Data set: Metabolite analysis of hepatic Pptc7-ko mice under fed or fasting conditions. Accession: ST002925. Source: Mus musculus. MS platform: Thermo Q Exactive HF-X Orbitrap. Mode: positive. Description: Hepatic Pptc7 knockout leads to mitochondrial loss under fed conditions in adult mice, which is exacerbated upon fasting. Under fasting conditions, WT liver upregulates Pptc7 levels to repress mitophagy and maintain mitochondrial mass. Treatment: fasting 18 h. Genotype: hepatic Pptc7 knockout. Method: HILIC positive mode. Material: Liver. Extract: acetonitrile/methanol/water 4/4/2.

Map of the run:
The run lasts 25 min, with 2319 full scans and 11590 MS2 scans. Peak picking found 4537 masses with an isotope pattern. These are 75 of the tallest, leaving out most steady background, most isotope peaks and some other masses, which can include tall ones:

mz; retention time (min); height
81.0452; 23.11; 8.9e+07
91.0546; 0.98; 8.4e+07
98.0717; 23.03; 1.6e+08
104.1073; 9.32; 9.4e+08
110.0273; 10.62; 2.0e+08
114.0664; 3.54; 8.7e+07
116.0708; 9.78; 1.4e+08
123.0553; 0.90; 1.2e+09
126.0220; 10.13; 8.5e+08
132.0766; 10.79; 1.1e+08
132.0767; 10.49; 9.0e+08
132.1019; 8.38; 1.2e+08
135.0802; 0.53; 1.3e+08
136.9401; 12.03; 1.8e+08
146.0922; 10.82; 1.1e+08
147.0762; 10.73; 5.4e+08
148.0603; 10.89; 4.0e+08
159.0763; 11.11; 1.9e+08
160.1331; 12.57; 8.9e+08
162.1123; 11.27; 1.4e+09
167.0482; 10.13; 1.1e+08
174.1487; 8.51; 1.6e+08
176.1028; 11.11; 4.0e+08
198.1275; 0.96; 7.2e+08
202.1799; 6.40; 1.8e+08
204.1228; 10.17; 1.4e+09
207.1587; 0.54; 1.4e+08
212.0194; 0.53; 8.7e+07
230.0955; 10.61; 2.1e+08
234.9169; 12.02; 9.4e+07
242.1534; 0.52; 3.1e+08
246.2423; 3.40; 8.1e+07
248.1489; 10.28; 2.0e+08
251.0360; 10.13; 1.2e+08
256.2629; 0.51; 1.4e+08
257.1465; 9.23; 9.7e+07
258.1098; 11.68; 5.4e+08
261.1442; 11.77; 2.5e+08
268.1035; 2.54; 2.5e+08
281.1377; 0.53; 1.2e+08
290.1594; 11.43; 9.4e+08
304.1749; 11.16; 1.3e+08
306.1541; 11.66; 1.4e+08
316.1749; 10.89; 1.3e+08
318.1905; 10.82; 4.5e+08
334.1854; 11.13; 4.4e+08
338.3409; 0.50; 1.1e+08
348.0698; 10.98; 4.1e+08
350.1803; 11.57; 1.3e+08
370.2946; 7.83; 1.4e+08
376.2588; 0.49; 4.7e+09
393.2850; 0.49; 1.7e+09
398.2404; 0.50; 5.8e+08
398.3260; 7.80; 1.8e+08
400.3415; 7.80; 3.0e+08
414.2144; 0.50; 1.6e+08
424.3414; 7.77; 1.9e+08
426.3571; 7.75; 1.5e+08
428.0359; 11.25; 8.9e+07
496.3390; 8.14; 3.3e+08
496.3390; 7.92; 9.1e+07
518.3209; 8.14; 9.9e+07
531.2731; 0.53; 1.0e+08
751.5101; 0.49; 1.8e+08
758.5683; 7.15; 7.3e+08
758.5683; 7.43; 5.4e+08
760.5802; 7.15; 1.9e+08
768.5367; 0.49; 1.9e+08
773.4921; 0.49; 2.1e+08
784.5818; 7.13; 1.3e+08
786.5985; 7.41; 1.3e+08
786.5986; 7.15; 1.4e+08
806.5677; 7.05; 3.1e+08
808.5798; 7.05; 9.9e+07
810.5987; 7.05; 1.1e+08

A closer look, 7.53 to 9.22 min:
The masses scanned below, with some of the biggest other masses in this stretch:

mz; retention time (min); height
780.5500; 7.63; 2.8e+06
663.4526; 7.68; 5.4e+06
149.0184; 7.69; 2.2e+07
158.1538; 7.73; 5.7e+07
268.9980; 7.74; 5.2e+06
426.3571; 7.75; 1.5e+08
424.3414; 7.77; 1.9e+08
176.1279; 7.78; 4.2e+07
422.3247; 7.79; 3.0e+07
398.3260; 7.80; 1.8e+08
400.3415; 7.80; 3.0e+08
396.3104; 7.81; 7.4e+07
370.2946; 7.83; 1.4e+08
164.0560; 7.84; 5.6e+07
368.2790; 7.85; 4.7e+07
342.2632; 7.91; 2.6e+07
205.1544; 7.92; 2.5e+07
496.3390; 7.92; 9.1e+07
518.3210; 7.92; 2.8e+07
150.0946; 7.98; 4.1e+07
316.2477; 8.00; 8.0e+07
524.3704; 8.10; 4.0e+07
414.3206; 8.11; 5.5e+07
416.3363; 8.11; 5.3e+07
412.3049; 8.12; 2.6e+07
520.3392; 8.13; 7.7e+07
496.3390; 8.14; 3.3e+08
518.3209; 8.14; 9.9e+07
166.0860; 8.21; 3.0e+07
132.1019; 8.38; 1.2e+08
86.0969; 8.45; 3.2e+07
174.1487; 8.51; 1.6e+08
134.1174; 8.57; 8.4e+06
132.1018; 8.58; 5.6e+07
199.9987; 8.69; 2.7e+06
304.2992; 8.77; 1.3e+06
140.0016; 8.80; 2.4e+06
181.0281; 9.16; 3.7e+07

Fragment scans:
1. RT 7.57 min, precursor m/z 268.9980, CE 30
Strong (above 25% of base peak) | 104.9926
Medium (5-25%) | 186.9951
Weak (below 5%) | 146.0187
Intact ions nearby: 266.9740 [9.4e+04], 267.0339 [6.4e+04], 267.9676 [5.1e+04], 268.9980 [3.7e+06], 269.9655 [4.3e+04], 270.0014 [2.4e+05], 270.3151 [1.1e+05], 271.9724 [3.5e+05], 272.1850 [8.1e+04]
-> Likely salt cluster ion: C6H9O6Na4+. This scan alone may not settle the call. Confidence 0.95.

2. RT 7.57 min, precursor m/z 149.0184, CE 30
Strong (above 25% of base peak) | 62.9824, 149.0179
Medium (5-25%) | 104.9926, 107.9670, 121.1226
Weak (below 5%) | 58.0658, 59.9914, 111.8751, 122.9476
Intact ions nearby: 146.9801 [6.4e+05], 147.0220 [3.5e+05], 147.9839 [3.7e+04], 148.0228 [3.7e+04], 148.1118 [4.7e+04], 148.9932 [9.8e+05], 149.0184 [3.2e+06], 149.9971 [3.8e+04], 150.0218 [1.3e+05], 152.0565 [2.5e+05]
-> Reads as inorganic or metal-containing ion. Confidence 0.80.

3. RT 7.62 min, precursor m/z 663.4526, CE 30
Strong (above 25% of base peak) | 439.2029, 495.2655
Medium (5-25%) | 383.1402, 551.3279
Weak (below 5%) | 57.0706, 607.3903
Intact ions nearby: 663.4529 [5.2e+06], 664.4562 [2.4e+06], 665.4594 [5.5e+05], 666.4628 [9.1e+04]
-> Tentatively Tris(2,4-di-tert-butylphenyl)phosphate, CC(C)(C)c1ccc(OP(=O)(Oc2ccc(C(C)(C)C)cc2C(C)(C)C)Oc2ccc(C(C)(C)C)cc2C(C)(C)C)c(C(C)(C)C)c1 (C42H63O4P, [M+H]+). Confidence 0.51. Likely class: Organic phosphoric acids and derivatives.
Candidates for C42H63O4P [M+H]+, with the chance of each:
  51% Tris(2,4-di-tert-butylphenyl)phosphate, CC(C)(C)c1ccc(OP(=O)(Oc2ccc(C(C)(C)C)cc2C(C)(C)C)Oc2ccc(C(C)(C)C)cc2C(C)(C)C)c(C(C)(C)C)c1
  4% tris(3,5-ditert-butylphenyl) phosphate, CC(C)(C)c1cc(OP(=O)(Oc2cc(C(C)(C)C)cc(C(C)(C)C)c2)Oc2cc(C(C)(C)C)cc(C(C)(C)C)c2)cc(C(C)(C)C)c1
  45% none of these
Assigned peaks:
  383.1402 C22H24O4P+
  439.2029 C26H32O4P+
  495.2655 C30H40O4P+
  551.3279 C34H48O4P+

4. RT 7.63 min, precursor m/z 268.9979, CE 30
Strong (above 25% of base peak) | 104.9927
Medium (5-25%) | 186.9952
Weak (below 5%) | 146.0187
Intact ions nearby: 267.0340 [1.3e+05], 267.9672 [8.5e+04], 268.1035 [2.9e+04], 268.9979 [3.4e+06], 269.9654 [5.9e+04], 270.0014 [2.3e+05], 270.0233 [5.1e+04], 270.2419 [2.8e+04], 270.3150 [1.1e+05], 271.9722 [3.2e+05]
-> Likely salt cluster ion: C6H9O6Na4+. This scan alone may not settle the call. Confidence 0.95.

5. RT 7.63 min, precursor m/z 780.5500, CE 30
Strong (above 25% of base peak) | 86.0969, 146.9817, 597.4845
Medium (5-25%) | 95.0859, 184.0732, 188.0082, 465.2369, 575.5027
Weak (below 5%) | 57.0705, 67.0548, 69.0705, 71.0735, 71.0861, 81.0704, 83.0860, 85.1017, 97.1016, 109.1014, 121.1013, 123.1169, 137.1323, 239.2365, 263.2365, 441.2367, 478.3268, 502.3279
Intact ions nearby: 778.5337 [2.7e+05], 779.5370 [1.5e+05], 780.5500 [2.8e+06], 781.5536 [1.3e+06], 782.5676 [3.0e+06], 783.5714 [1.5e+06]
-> C42H80NNaO8P+; most likely C42H80NO8P as [M+Na]+. No structure assigned. Confidence 0.82. Likely class: Glycerophospholipids.
Assigned peaks:
  81.0704 C6H9+
  86.0969 C5H12N+
  95.0859 C7H11+
  146.9817 C2H5NaO4P+
  188.0082 C4H8NNaO4P+
  465.2369 C23H39NaO6P+

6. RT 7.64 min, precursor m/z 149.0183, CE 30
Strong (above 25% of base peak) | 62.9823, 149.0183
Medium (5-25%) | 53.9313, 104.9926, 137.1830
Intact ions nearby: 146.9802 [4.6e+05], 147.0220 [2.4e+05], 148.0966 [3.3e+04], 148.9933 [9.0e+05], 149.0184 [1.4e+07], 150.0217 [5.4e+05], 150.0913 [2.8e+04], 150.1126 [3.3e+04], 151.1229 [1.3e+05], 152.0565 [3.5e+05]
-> Reads as inorganic or metal-containing ion. This scan alone may not settle the call. Confidence 0.78.

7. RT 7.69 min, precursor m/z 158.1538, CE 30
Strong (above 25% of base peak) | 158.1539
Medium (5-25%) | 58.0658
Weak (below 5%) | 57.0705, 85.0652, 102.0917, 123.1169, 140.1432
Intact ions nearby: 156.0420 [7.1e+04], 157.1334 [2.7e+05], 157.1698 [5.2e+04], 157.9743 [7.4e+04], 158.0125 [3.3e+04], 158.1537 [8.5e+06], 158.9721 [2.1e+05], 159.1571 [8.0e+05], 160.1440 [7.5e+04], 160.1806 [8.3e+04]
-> [M+H]+ of C9H19NO, probably 2,2,6,6-Tetramethyl-4-piperidinol, CC1(C)CC(O)CC(C)(C)N1. Confidence 0.77.
Candidates for C9H19NO [M+H]+, with the chance of each:
  77% 2,2,6,6-Tetramethyl-4-piperidinol, CC1(C)CC(O)CC(C)(C)N1
  23% none of these
Assigned peaks:
  57.0705 C4H9+
  58.0658 C3H8N+
  85.0652 C5H9O+ loss of C4H11N
  102.0917 C5H12NO+ loss of C4H8
  123.1169 C9H15+ loss of H2O + NH3
  140.1432 C9H18N+ loss of H2O
  158.1539 C9H20NO+ (precursor)

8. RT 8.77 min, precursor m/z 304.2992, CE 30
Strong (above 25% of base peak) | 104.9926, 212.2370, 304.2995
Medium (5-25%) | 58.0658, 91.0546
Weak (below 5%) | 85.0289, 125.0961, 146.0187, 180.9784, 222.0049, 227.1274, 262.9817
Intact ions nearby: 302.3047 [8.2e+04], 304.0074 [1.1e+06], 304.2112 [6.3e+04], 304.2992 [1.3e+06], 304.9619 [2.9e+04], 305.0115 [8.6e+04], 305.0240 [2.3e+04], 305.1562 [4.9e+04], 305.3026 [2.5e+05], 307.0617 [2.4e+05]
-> Ion formula C21H38N+; adduct and structure open. Confidence 0.99. Likely class: Benzene and substituted derivatives.
Assigned peaks:
  58.0658 C3H8N+
  91.0546 C7H7+
  212.2370 C14H30N+ loss of C7H8
  304.2995 C21H38N+ (precursor)

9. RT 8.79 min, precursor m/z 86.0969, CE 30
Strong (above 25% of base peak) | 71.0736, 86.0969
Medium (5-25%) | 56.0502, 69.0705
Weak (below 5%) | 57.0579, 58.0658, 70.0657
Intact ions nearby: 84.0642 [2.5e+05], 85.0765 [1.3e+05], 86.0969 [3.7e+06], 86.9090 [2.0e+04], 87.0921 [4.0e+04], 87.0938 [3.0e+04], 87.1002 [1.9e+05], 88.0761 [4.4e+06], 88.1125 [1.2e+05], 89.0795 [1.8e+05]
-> Ion formula probably C5H12N+. Confidence 0.84.
Candidates, with the chance of each:
  17% n,n,n-trimethylethenaminium, C=C[N+](C)(C)C as [M]+
  7% diethyl(methanidylidene)azanium, [CH-]=[N+](CC)CC as [M+H]+
  3% N-ethenyl-N-methylethanamine, C=CN(C)CC as [M+H]+
  73% none of these
Assigned peaks:
  56.0502 C3H6N+ loss of C2H6
  69.0705 C5H9+ loss of NH3
  86.0969 C5H12N+ (precursor)

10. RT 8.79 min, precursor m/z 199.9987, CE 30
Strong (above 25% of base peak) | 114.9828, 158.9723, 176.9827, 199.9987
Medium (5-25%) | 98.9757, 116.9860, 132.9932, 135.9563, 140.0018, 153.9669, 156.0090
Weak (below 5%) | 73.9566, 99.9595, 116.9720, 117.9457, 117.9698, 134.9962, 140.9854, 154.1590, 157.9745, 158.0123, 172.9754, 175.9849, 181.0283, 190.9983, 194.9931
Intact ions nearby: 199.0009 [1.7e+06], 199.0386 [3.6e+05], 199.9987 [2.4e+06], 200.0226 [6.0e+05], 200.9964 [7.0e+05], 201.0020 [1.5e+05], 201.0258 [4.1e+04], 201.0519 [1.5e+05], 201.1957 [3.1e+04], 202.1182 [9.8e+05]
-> Reads as inorganic or metal-containing ion. Confidence 0.80.

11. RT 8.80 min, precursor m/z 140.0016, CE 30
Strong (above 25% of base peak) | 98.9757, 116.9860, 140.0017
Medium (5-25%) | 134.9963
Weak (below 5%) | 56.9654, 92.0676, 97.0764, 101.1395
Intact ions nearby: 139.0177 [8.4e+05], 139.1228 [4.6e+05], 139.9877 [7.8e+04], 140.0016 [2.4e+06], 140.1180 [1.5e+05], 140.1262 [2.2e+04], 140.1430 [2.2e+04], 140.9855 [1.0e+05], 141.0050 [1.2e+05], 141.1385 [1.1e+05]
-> Reads as inorganic or metal-containing ion. Confidence 0.80.

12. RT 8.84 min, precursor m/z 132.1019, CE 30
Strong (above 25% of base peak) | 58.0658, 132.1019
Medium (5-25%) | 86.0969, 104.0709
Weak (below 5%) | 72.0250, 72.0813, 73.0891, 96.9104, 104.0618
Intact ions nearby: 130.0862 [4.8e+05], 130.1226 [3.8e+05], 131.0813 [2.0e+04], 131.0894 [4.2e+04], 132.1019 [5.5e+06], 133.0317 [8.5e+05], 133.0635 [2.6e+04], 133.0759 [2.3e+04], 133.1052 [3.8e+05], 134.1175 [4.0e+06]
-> C6H14NO2+; most likely C6H13NO2 as [M+H]+. No structure assigned. Confidence 0.76. Likely class: Carboxylic acids and derivatives.
Candidates, with the chance of each:
  7% carboxymethyl-ethyl-dimethylazanium, CC[N+](C)(C)CC(=O)O as [M]+
  6% N,N-Diethylglycine, CCN(CC)CC(=O)O as [M+H]+
  87% none of these
Assigned peaks:
  58.0658 C3H8N+ loss of C3H6O2
  86.0969 C5H12N+ loss of CH2O2
  104.0709 C4H10NO2+ loss of C2H4
  132.1019 C6H14NO2+ (precursor)

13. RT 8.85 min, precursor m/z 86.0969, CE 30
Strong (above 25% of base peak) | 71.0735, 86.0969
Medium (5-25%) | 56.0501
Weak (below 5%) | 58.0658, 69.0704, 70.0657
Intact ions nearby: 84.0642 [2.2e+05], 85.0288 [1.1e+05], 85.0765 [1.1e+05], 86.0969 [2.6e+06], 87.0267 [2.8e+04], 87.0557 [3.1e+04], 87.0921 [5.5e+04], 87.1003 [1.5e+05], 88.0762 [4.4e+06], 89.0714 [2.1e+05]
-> Ion formula probably C5H12N+. Confidence 0.84.
Candidates, with the chance of each:
  17% n,n,n-trimethylethenaminium, C=C[N+](C)(C)C as [M]+
  7% diethyl(methanidylidene)azanium, [CH-]=[N+](CC)CC as [M+H]+
  3% N-ethenyl-N-methylethanamine, C=CN(C)CC as [M+H]+
  73% none of these
Assigned peaks:
  56.0501 C3H6N+ loss of C2H6
  58.0658 C3H8N+ loss of C2H4
  69.0704 C5H9+ loss of NH3
  86.0969 C5H12N+ (precursor)

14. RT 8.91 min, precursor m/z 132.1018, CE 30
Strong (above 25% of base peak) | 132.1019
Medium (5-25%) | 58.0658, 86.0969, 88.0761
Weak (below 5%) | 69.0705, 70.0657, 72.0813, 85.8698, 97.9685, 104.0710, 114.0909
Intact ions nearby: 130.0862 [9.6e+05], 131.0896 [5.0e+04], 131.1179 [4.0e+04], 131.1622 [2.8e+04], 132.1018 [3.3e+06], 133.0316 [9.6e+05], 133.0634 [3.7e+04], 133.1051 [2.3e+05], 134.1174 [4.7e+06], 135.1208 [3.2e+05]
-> C6H14NO2+; most likely C6H13NO2 as [M+H]+. No structure assigned. Confidence 0.72. Likely class: Carboxylic acids and derivatives.
Candidates, with the chance of each:
  7% carboxymethyl-ethyl-dimethylazanium, CC[N+](C)(C)CC(=O)O as [M]+
  6% N,N-Diethylglycine, CCN(CC)CC(=O)O as [M+H]+
  87% none of these
Assigned peaks:
  58.0658 C3H8N+ loss of C3H6O2
  69.0705 C5H9+ loss of CH5NO2
  70.0657 C4H8N+ loss of C2H6O2
  72.0813 C4H10N+ loss of C2H4O2
  86.0969 C5H12N+ loss of CH2O2
  88.0761 C4H10NO+ loss of C2H4O
  104.0710 C4H10NO2+ loss of C2H4
  114.0909 C6H12NO+ loss of H2O
  132.1019 C6H14NO2+ (precursor)

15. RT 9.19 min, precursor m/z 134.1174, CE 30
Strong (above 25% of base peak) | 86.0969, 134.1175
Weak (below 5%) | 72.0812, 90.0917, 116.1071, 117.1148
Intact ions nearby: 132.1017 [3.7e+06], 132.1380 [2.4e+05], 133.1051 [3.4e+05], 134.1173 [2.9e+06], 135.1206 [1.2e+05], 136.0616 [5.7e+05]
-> Ion formula C6H16NO2+; adduct and structure open. Confidence 1.00. Likely class: Organonitrogen compounds.
Assigned peaks:
  86.0969 C5H12N+ loss of CH4O2
  116.1071 C6H14NO+ loss of H2O
  134.1175 C6H16NO2+ (precursor)

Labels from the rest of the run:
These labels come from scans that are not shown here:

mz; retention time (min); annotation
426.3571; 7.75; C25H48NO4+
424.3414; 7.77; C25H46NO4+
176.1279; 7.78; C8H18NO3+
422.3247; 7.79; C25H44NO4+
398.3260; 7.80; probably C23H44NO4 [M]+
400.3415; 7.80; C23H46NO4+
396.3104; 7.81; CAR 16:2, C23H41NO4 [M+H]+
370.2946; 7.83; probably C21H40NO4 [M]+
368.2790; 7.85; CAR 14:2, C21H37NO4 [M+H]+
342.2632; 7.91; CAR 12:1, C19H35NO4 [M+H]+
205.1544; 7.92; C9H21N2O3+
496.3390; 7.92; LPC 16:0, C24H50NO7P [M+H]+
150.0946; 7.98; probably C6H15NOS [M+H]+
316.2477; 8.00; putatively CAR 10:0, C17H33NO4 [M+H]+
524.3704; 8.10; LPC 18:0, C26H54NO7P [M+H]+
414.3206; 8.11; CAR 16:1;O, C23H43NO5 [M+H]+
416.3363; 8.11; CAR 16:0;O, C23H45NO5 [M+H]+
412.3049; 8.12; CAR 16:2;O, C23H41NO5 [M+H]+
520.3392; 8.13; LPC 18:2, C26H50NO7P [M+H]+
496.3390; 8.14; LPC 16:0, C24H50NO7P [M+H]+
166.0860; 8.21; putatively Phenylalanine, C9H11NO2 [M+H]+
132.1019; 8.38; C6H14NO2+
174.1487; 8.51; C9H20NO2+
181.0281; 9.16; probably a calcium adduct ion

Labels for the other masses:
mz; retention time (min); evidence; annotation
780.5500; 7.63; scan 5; probably C42H80NO8P [M+Na]+
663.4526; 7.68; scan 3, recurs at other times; tentatively Tris(2,4-di-tert-butylphenyl)phosphate, C42H63O4P [M+H]+, usually a lab contaminant (perhaps background, or a peak's tail)
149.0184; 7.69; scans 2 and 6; probably an inorganic or metal-containing ion
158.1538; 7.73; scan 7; likely 2,2,6,6-Tetramethyl-4-piperidinol, C9H19NO [M+H]+, usually a lab contaminant
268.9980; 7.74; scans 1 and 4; probably a salt cluster ion
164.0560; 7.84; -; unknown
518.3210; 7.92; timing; probably [M+Na]+ of the molecule that gives 496.3390 (LPC 16:0)
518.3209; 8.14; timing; probably [M+Na]+ of the molecule that gives 496.3390 (LPC 16:0)
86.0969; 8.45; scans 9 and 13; tentatively C5H12N+
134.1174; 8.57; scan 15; C6H16NO2+
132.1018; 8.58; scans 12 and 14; probably C6H13NO2 [M+H]+
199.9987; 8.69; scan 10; probably an inorganic or metal-containing ion
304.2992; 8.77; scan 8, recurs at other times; C21H38N+ (perhaps background, or a peak's tail)
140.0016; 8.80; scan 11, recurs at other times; probably an inorganic or metal-containing ion (perhaps background, or a peak's tail)

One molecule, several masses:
- At 7.92 min, 2 masses probably come from one molecule, LPC 16:0 (C24H50NO7P): 496.3390 [M+H]+ and 518.3210 [M+Na]+.
- At 8.14 min, 2 masses probably come from one molecule, LPC 16:0 (C24H50NO7P): 496.3390 [M+H]+ and 518.3209 [M+Na]+.